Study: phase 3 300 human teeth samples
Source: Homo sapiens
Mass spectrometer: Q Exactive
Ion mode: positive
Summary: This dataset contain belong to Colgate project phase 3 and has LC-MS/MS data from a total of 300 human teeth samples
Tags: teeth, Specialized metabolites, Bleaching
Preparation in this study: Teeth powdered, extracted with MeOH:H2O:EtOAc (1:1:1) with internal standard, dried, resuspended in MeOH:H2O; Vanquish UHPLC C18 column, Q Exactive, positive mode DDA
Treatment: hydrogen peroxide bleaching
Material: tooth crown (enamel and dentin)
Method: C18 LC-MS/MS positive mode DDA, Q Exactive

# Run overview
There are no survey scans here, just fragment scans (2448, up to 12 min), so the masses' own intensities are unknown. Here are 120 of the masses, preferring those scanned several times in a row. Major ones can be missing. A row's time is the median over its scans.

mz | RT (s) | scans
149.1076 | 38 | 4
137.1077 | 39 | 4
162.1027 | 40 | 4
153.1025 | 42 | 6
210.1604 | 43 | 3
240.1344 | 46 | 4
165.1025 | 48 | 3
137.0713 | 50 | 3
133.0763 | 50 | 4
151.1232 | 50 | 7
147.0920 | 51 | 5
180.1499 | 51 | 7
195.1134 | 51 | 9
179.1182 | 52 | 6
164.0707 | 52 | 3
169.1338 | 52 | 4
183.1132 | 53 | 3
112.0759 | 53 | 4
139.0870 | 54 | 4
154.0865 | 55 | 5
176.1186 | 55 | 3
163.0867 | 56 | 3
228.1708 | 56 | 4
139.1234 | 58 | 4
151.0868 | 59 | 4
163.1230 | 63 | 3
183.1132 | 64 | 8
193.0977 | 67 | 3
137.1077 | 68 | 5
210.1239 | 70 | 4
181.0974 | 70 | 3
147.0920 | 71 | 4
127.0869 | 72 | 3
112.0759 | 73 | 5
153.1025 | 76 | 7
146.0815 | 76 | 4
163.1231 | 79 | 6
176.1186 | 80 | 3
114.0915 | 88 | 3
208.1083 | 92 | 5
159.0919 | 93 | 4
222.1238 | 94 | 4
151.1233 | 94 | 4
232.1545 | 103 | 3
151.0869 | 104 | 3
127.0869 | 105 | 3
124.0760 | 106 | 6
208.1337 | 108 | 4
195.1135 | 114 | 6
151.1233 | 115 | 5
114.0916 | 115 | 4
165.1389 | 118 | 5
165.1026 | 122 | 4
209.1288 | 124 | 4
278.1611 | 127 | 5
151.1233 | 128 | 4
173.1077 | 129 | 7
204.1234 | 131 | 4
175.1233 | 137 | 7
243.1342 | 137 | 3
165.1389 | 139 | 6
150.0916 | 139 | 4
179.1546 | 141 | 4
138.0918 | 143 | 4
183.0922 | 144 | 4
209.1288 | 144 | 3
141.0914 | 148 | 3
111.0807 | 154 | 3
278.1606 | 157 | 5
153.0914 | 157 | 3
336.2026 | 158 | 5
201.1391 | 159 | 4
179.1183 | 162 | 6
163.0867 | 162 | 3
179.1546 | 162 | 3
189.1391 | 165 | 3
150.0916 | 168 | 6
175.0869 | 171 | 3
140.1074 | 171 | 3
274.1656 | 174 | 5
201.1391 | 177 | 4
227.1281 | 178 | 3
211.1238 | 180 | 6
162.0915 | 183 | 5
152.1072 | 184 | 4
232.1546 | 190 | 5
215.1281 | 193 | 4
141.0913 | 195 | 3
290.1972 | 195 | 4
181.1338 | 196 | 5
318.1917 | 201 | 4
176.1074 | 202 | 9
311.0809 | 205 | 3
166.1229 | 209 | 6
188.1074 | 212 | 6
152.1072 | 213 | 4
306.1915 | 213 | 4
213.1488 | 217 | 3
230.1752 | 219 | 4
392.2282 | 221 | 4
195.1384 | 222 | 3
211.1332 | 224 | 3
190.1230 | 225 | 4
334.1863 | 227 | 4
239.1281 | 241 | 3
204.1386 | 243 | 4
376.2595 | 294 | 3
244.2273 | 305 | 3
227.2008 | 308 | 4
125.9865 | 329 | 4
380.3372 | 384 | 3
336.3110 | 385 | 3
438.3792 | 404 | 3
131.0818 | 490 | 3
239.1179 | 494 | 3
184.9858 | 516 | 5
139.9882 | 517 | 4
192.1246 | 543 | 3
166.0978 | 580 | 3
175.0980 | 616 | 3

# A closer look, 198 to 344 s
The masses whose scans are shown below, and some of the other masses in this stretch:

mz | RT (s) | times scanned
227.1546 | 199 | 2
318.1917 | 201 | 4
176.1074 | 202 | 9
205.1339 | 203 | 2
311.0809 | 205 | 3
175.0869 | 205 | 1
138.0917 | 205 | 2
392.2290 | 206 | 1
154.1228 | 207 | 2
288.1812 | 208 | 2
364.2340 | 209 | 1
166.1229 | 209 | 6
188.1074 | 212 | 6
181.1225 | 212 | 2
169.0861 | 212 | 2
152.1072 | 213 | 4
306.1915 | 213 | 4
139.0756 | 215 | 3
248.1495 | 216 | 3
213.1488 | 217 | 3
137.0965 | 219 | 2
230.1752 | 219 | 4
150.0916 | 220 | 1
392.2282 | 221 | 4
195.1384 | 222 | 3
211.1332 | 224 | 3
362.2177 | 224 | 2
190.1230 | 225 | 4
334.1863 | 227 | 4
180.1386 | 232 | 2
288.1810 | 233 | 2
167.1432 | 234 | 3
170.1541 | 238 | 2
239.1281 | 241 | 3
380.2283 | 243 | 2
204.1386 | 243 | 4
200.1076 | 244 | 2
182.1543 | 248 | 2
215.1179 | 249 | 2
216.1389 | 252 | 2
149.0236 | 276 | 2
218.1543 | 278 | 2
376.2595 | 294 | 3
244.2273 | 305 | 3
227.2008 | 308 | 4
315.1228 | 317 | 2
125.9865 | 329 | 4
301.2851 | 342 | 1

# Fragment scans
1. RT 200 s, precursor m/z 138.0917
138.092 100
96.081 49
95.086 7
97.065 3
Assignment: Ion C8H12NO+, likely [M+H]+ of C8H11NO; structure open. (p = 0.95).
Peak formulas, by exact mass: 95.086: C7H11+ (loss of HNCO); 96.081: C6H10N+ (loss of C2H2O); 97.065: C6H9O+ (loss of C2H3N); 138.092: C8H12NO+ (precursor)
Ranked candidates for C8H11NO [M+H]+: 2-Acetyl-1-ethylpyrrole, CCn1cccc1C(C)=O: 25%; none of these: 75%

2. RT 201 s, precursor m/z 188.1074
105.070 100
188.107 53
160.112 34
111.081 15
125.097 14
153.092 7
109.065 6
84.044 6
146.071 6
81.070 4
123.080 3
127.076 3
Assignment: Ion formula C12H14NO+; adduct and structure open. (p = 0.97).
Peak formulas, by exact mass: 81.070: C6H9+ (loss of C6H5NO); 84.044: C4H6NO+ (loss of C8H8); 105.070: C8H9+ (loss of C4H5NO); 109.065: C7H9O+ (loss of C5H5N); 111.081: C7H11O+ (loss of C5H3N); 160.112: C11H14N+ (loss of CO); 188.107: C12H14NO+ (precursor)

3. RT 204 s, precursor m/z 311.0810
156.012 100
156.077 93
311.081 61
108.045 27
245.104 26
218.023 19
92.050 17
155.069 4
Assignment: [M+H]+ of Sulfadimethoxine (C12H14N4O4S); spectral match. COc1cc(NS(=O)(=O)c2ccc(N)cc2)nc(OC)n1 Ambiguous: Sulfadoxine (COc1ncnc(NS(=O)(=O)c2ccc(N)cc2)c1OC) fits too.
Peak formulas, by exact mass: 92.050: C6H6N+; 108.045: C6H6NO+; 156.012: C6H6NO2S+ (loss of C6H9N3O2); 156.077: C6H10N3O2+ (loss of C6H5NO2S); 218.023: C6H8N3O4S+ (loss of C6H7N); 245.104: C12H13N4O2+ (loss of H2O2S); 311.081: C12H15N4O4S+ (precursor)

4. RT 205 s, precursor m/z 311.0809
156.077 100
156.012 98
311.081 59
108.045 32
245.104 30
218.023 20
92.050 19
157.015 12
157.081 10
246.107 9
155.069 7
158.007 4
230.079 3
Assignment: C12H14N4O4S, seen as [M+H]+. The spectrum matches Sulfadimethoxine, COc1cc(NS(=O)(=O)c2ccc(N)cc2)nc(OC)n1 (MSI level 2). The spectrum does not separate it from Sulfadoxine (COc1ncnc(NS(=O)(=O)c2ccc(N)cc2)c1OC).
Peak formulas, by exact mass: 92.050: C6H6N+; 108.045: C6H6NO+; 156.012: C6H6NO2S+ (loss of C6H9N3O2); 156.077: C6H10N3O2+ (loss of C6H5NO2S); 218.023: C6H8N3O4S+ (loss of C6H7N); 245.104: C12H13N4O2+ (loss of H2O2S); 311.081: C12H15N4O4S+ (precursor)

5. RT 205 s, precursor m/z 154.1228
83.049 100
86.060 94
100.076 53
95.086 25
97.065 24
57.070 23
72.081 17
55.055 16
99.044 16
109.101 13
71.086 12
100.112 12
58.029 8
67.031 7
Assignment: Ion formula C9H16NO+; adduct and structure open. (p = 1.00).
Peak formulas, by exact mass: 55.055: C4H7+ (loss of C5H9NO); 57.070: C4H9+ (loss of C5H7NO); 58.029: C2H4NO+ (loss of C7H12); 71.086: C5H11+ (loss of C4H5NO); 72.081: C4H10N+ (loss of C5H6O); 83.049: C5H7O+ (loss of C4H9N); 86.060: C4H8NO+ (loss of C5H8); 95.086: C7H11+ (loss of C2H5NO); 97.065: C6H9O+ (loss of C3H7N); 100.076: C5H10NO+ (loss of C4H6); 100.112: C6H14N+ (loss of C3H2O); 109.101: C8H13+ (loss of CH3NO)

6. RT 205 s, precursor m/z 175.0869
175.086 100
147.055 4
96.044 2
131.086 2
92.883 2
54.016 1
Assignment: Ion C10H11N2O+, likely [M+H]+ of C10H10N2O; structure open. (p = 0.91).
Peak formulas, by exact mass: 96.044: C5H6NO+ (loss of C5H5N); 147.055: C8H7N2O+ (loss of C2H4); 175.086: C10H11N2O+ (precursor)
Ranked candidates: 2-ethyl-1H-cinnolin-2-ium-4-one, CC[n+]1cc(=O)c2ccccc2[nH]1 as [M]+: 9%; 1-(3-hydroxy-2-pyridinyl)cyclobutane-1-carbonitrile, N#CC1(c2ncccc2O)CCC1 as [M+H]+: 9%; 6-ethoxyisoindol-1-imine, CCOc1ccc2c(c1)C(=N)N=C2 as [M+H]+: 4%; none of these: 78%

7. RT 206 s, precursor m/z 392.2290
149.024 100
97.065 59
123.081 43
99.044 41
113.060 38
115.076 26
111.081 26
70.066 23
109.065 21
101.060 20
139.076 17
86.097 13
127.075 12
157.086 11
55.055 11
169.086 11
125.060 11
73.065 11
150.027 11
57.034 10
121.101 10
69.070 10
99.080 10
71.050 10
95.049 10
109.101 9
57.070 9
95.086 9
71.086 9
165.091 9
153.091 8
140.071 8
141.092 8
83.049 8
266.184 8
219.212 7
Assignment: Ion formula C18H34NO8+; adduct and structure open. (p = 0.99).
Peak formulas, by exact mass: 55.055: C4H7+; 57.034: C3H5O+; 57.070: C4H9+; 69.070: C5H9+; 71.050: C4H7O+; 71.086: C5H11+; 73.065: C4H9O+; 83.049: C5H7O+; 95.049: C6H7O+; 95.086: C7H11+; 97.065: C6H9O+; 99.044: C5H7O2+; 99.080: C6H11O+; 101.060: C5H9O2+; 109.065: C7H9O+; 109.101: C8H13+; 111.081: C7H11O+; 113.060: C6H9O2+; 115.076: C6H11O2+; 121.101: C9H13+; 123.081: C8H11O+; 125.060: C7H9O2+; 127.075: C7H11O2+; 139.076: C8H11O2+; 141.092: C8H13O2+; 149.024: C8H5O3+; 153.091: C9H13O2+; 157.086: C8H13O3+; 165.091: C10H13O2+; 169.086: C9H13O3+; 219.212: C16H27+ (loss of C2H7NO8)

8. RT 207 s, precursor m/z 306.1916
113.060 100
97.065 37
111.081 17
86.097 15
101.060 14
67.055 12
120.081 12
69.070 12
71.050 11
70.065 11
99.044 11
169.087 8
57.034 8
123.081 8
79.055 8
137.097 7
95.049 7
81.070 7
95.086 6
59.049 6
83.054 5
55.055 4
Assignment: Ion C14H28NO6+, likely [M+NH4]+ of C14H24O6; structure open. (p = 0.95).
Peak formulas, by exact mass: 55.055: C4H7+; 57.034: C3H5O+; 59.049: C3H7O+; 67.055: C5H7+; 69.070: C5H9+; 71.050: C4H7O+; 79.055: C6H7+; 81.070: C6H9+; 95.049: C6H7O+; 95.086: C7H11+; 97.065: C6H9O+; 99.044: C5H7O2+; 101.060: C5H9O2+; 111.081: C7H11O+ (loss of C7H17NO5); 113.060: C6H9O2+ (loss of C8H19NO4); 123.081: C8H11O+; 137.097: C9H13O+

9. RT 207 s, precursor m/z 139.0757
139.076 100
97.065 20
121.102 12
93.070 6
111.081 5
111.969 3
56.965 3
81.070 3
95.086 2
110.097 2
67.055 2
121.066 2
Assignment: Ion formula C8H11O2+; adduct and structure open. (p = 1.00).
Peak formulas, by exact mass: 67.055: C5H7+ (loss of C3H4O2); 81.070: C6H9+ (loss of C2H2O2); 93.070: C7H9+ (loss of CH2O2); 95.086: C7H11+ (loss of CO2); 97.065: C6H9O+ (loss of C2H2O); 111.081: C7H11O+ (loss of CO); 121.066: C8H9O+ (loss of H2O); 139.076: C8H11O2+ (precursor)
Ranked candidates for C8H10O2 [M+H]+: 2-Acetyl-3,5-dimethylfuran, CC(=O)c1oc(C)cc1C: 9%; 3-Acetyl-2,5-dimethylfuran, CC(=O)c1cc(C)oc1C: 7%; 1-(4,5-dimethylfuran-2-yl)ethanone, CC(=O)c1cc(C)c(C)o1: 4%; [(E)-hex-2-en-4-ynyl] acetate, CC#CC=CCOC(C)=O: 3%; none of these: 77%

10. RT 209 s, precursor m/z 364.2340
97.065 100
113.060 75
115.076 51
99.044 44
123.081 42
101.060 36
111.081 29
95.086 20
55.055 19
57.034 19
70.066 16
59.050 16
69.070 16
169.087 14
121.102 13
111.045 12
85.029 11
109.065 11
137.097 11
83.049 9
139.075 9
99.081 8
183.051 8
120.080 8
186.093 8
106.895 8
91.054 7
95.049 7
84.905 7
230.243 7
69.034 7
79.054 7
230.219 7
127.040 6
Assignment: Ion C17H34NO7+, likely [M+NH4]+ of C17H30O7; structure open. (p = 0.94).
Peak formulas, by exact mass: 55.055: C4H7+; 57.034: C3H5O+; 59.050: C3H7O+; 69.034: C4H5O+; 69.070: C5H9+; 79.054: C6H7+; 83.049: C5H7O+; 85.029: C4H5O2+; 91.054: C7H7+; 95.049: C6H7O+; 95.086: C7H11+; 97.065: C6H9O+; 99.044: C5H7O2+; 99.081: C6H11O+; 101.060: C5H9O2+; 109.065: C7H9O+; 111.045: C6H7O2+; 111.081: C7H11O+; 113.060: C6H9O2+; 115.076: C6H11O2+; 121.102: C9H13+; 123.081: C8H11O+; 127.040: C6H7O3+; 137.097: C9H13O+; 139.075: C8H11O2+; 169.087: C9H13O3+

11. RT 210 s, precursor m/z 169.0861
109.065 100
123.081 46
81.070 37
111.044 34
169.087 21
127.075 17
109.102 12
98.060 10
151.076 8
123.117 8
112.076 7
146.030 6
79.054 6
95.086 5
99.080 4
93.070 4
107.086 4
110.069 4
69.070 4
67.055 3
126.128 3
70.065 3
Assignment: Ion formula C9H13O3+; adduct and structure open. (p = 1.00).
Peak formulas, by exact mass: 79.054: C6H7+ (loss of C3H6O3); 81.070: C6H9+ (loss of C3H4O3); 95.086: C7H11+ (loss of C2H2O3); 99.080: C6H11O+ (loss of C3H2O2); 109.065: C7H9O+ (loss of C2H4O2); 111.044: C6H7O2+ (loss of C3H6O); 123.081: C8H11O+ (loss of CH2O2); 127.075: C7H11O2+ (loss of C2H2O); 151.076: C9H11O2+ (loss of H2O); 169.087: C9H13O3+ (precursor)

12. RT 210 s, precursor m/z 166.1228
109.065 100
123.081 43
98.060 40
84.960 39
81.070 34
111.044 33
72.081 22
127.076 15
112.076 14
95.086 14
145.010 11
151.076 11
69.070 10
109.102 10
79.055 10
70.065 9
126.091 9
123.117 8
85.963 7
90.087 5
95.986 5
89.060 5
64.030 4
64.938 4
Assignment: Ion formula C10H16NO+; adduct and structure open. (p = 0.99).
Peak formulas, by exact mass: 69.070: C5H9+ (loss of C5H7NO); 70.065: C4H8N+ (loss of C6H8O); 72.081: C4H10N+ (loss of C6H6O); 79.055: C6H7+ (loss of C4H9NO); 81.070: C6H9+ (loss of C4H7NO); 95.086: C7H11+ (loss of C3H5NO); 98.060: C5H8NO+ (loss of C5H8); 109.065: C7H9O+ (loss of C3H7N); 109.102: C8H13+ (loss of C2H3NO); 112.076: C6H10NO+ (loss of C4H6); 123.081: C8H11O+ (loss of C2H5N); 123.117: C9H15+ (loss of HNCO); 126.091: C7H12NO+ (loss of C3H4)

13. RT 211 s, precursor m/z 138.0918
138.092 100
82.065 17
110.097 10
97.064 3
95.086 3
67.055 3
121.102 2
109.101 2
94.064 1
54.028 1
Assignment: Ion formula C8H12NO+; adduct and structure open. (p = 0.94).
Peak formulas, by exact mass: 67.055: C5H7+ (loss of C3H5NO); 82.065: C5H8N+ (loss of C3H4O); 94.064: C6H8N+ (loss of C2H4O); 95.086: C7H11+ (loss of HNCO); 97.064: C6H9O+ (loss of C2H3N); 110.097: C7H12N+ (loss of CO); 138.092: C8H12NO+ (precursor)

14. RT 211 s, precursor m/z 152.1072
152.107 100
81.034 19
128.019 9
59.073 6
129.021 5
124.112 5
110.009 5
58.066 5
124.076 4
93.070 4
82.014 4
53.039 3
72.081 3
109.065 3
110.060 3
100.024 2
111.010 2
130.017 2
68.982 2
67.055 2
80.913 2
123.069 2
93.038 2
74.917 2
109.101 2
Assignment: Ion formula C9H14NO+; adduct and structure open. (p = 0.92).
Peak formulas, by exact mass: 53.039: C4H5+ (loss of C5H9NO); 58.066: C3H8N+ (loss of C6H6O); 67.055: C5H7+ (loss of C4H7NO); 72.081: C4H10N+ (loss of C5H4O); 81.034: C5H5O+ (loss of C4H9N); 93.070: C7H9+ (loss of C2H5NO); 109.065: C7H9O+ (loss of C2H5N); 109.101: C8H13+ (loss of HNCO); 110.060: C6H8NO+ (loss of C3H6); 124.076: C7H10NO+ (loss of C2H4); 124.112: C8H14N+ (loss of CO); 152.107: C9H14NO+ (precursor)

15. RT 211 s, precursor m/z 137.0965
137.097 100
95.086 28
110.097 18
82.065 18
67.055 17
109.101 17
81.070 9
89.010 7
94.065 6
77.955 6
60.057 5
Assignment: Ion formula C9H13O+; adduct and structure open. (p = 1.00).
Peak formulas, by exact mass: 67.055: C5H7+ (loss of C4H6O); 81.070: C6H9+ (loss of C3H4O); 95.086: C7H11+ (loss of C2H2O); 109.101: C8H13+ (loss of CO); 137.097: C9H13O+ (precursor)

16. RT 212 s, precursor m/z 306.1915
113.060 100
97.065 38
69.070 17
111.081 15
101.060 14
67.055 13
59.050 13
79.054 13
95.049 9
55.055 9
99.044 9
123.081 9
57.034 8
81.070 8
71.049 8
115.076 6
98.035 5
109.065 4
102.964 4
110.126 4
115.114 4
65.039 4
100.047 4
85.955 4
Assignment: Ion C14H28NO6+, likely [M+NH4]+ of C14H24O6; structure open. (p = 0.96).
Peak formulas, by exact mass: 55.055: C4H7+; 57.034: C3H5O+; 59.050: C3H7O+; 67.055: C5H7+; 69.070: C5H9+; 71.049: C4H7O+; 79.054: C6H7+; 81.070: C6H9+; 95.049: C6H7O+; 97.065: C6H9O+; 99.044: C5H7O2+; 101.060: C5H9O2+; 109.065: C7H9O+; 111.081: C7H11O+ (loss of C7H17NO5); 113.060: C6H9O2+ (loss of C8H19NO4); 115.076: C6H11O2+ (loss of C8H17NO4); 123.081: C8H11O+

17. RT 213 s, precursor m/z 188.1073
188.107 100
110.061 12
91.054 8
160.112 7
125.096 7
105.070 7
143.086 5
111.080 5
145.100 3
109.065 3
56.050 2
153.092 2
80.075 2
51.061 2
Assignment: Ion formula C12H14NO+; adduct and structure open. (p = 0.98).
Peak formulas, by exact mass: 56.050: C3H6N+ (loss of C9H8O); 91.054: C7H7+ (loss of C5H7NO); 105.070: C8H9+ (loss of C4H5NO); 109.065: C7H9O+ (loss of C5H5N); 110.061: C6H8NO+ (loss of C6H6); 111.080: C7H11O+ (loss of C5H3N); 143.086: C11H11+ (loss of CH3NO); 160.112: C11H14N+ (loss of CO); 188.107: C12H14NO+ (precursor)

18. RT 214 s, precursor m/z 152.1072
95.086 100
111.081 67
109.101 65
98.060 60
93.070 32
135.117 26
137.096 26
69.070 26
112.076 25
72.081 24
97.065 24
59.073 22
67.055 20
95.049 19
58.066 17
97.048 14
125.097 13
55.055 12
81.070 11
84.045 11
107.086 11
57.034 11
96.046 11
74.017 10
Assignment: Ion formula C9H14NO+; adduct and structure open. (p = 0.97).
Peak formulas, by exact mass: 55.055: C4H7+ (loss of C5H7NO); 57.034: C3H5O+ (loss of C6H9N); 58.066: C3H8N+ (loss of C6H6O); 67.055: C5H7+ (loss of C4H7NO); 69.070: C5H9+ (loss of C4H5NO); 72.081: C4H10N+ (loss of C5H4O); 81.070: C6H9+ (loss of C3H5NO); 84.045: C4H6NO+ (loss of C5H8); 93.070: C7H9+ (loss of C2H5NO); 95.049: C6H7O+ (loss of C3H7N); 95.086: C7H11+ (loss of C2H3NO); 96.046: C5H6NO+ (loss of C4H8); 97.065: C6H9O+ (loss of C3H5N); 98.060: C5H8NO+ (loss of C4H6); 107.086: C8H11+ (loss of CH3NO); 109.101: C8H13+ (loss of HNCO); 111.081: C7H11O+ (loss of C2H3N); 112.076: C6H10NO+ (loss of C3H4); 125.097: C8H13O+ (loss of HCN)

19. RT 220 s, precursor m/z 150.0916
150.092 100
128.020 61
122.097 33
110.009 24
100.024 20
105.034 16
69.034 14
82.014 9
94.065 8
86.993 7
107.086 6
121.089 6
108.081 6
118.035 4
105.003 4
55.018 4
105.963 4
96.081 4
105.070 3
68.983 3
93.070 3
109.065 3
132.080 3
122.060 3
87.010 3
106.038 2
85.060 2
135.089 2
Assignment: Ion formula C9H12NO+; adduct and structure open.

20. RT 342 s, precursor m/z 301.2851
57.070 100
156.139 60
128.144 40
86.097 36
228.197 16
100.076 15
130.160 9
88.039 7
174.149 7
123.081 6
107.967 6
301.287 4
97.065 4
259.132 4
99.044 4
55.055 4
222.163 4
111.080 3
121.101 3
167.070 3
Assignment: Ion C17H37N2O2+, likely [M+H]+ of C17H36N2O2; structure open. (p = 0.90).
Peak formulas, by exact mass: 57.070: C4H9+; 86.097: C5H12N+; 88.039: C3H6NO2+; 97.065: C6H9O+; 100.076: C5H10NO+; 123.081: C8H11O+; 128.144: C8H18N+ (loss of C9H19NO2); 130.160: C8H20N+ (loss of C9H17NO2); 156.139: C9H18NO+ (loss of C8H19NO); 174.149: C9H20NO2+ (loss of C8H17N); 228.197: C13H26NO2+ (loss of C4H11N); 301.287: C17H37N2O2+ (precursor)

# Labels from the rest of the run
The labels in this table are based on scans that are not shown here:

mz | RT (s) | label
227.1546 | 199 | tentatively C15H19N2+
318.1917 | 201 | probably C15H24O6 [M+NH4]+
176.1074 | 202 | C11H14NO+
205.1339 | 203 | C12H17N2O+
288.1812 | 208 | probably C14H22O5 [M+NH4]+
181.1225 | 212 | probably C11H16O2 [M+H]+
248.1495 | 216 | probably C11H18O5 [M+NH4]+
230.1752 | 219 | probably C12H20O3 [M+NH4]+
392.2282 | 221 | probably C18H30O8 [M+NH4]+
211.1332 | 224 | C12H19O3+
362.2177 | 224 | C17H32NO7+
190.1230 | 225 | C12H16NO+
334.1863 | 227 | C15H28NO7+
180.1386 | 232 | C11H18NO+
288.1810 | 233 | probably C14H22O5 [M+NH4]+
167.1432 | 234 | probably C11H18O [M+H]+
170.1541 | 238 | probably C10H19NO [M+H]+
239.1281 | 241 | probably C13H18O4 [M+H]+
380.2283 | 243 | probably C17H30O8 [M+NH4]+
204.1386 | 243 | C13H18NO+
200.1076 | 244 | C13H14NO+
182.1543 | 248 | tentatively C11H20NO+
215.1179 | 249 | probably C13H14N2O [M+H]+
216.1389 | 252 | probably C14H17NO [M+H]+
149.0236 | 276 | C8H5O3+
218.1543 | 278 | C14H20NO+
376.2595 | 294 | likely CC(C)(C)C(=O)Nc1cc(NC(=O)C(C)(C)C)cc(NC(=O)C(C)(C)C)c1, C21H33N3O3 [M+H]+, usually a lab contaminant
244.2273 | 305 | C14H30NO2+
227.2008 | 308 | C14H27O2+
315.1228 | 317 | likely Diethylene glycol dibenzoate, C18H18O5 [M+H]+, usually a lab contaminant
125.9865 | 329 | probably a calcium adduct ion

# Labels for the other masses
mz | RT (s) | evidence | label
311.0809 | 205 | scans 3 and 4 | putatively Sulfadimethoxine or an isomer, C12H14N4O4S [M+H]+, often an added standard
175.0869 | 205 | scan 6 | probably C10H10N2O [M+H]+
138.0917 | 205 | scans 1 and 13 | probably C8H11NO [M+H]+
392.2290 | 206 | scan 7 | C18H34NO8+
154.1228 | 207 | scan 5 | C9H16NO+
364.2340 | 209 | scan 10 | probably C17H30O7 [M+NH4]+
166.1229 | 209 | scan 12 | C10H16NO+
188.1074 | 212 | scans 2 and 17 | C12H14NO+
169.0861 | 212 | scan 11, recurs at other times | C9H13O3+ (perhaps background, or a peak's tail)
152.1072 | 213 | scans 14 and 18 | C9H14NO+
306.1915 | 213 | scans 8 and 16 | probably C14H24O6 [M+NH4]+
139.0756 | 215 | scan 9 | C8H11O2+
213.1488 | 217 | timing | probably [M+H]+ of the molecule that gives 230.1752 (C12H20O3)
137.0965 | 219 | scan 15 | C9H13O+
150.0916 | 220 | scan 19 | probably C9H12NO+
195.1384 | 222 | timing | probably [M+H-H2O]+ of the molecule that gives 230.1752 (C12H20O3)
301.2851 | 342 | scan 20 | probably C17H36N2O2 [M+H]+

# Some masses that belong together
- At 219 s, 3 masses probably come from one molecule, C12H20O3: 230.1752 [M+NH4]+, 213.1488 [M+H]+ and 195.1384 [M+H-H2O]+.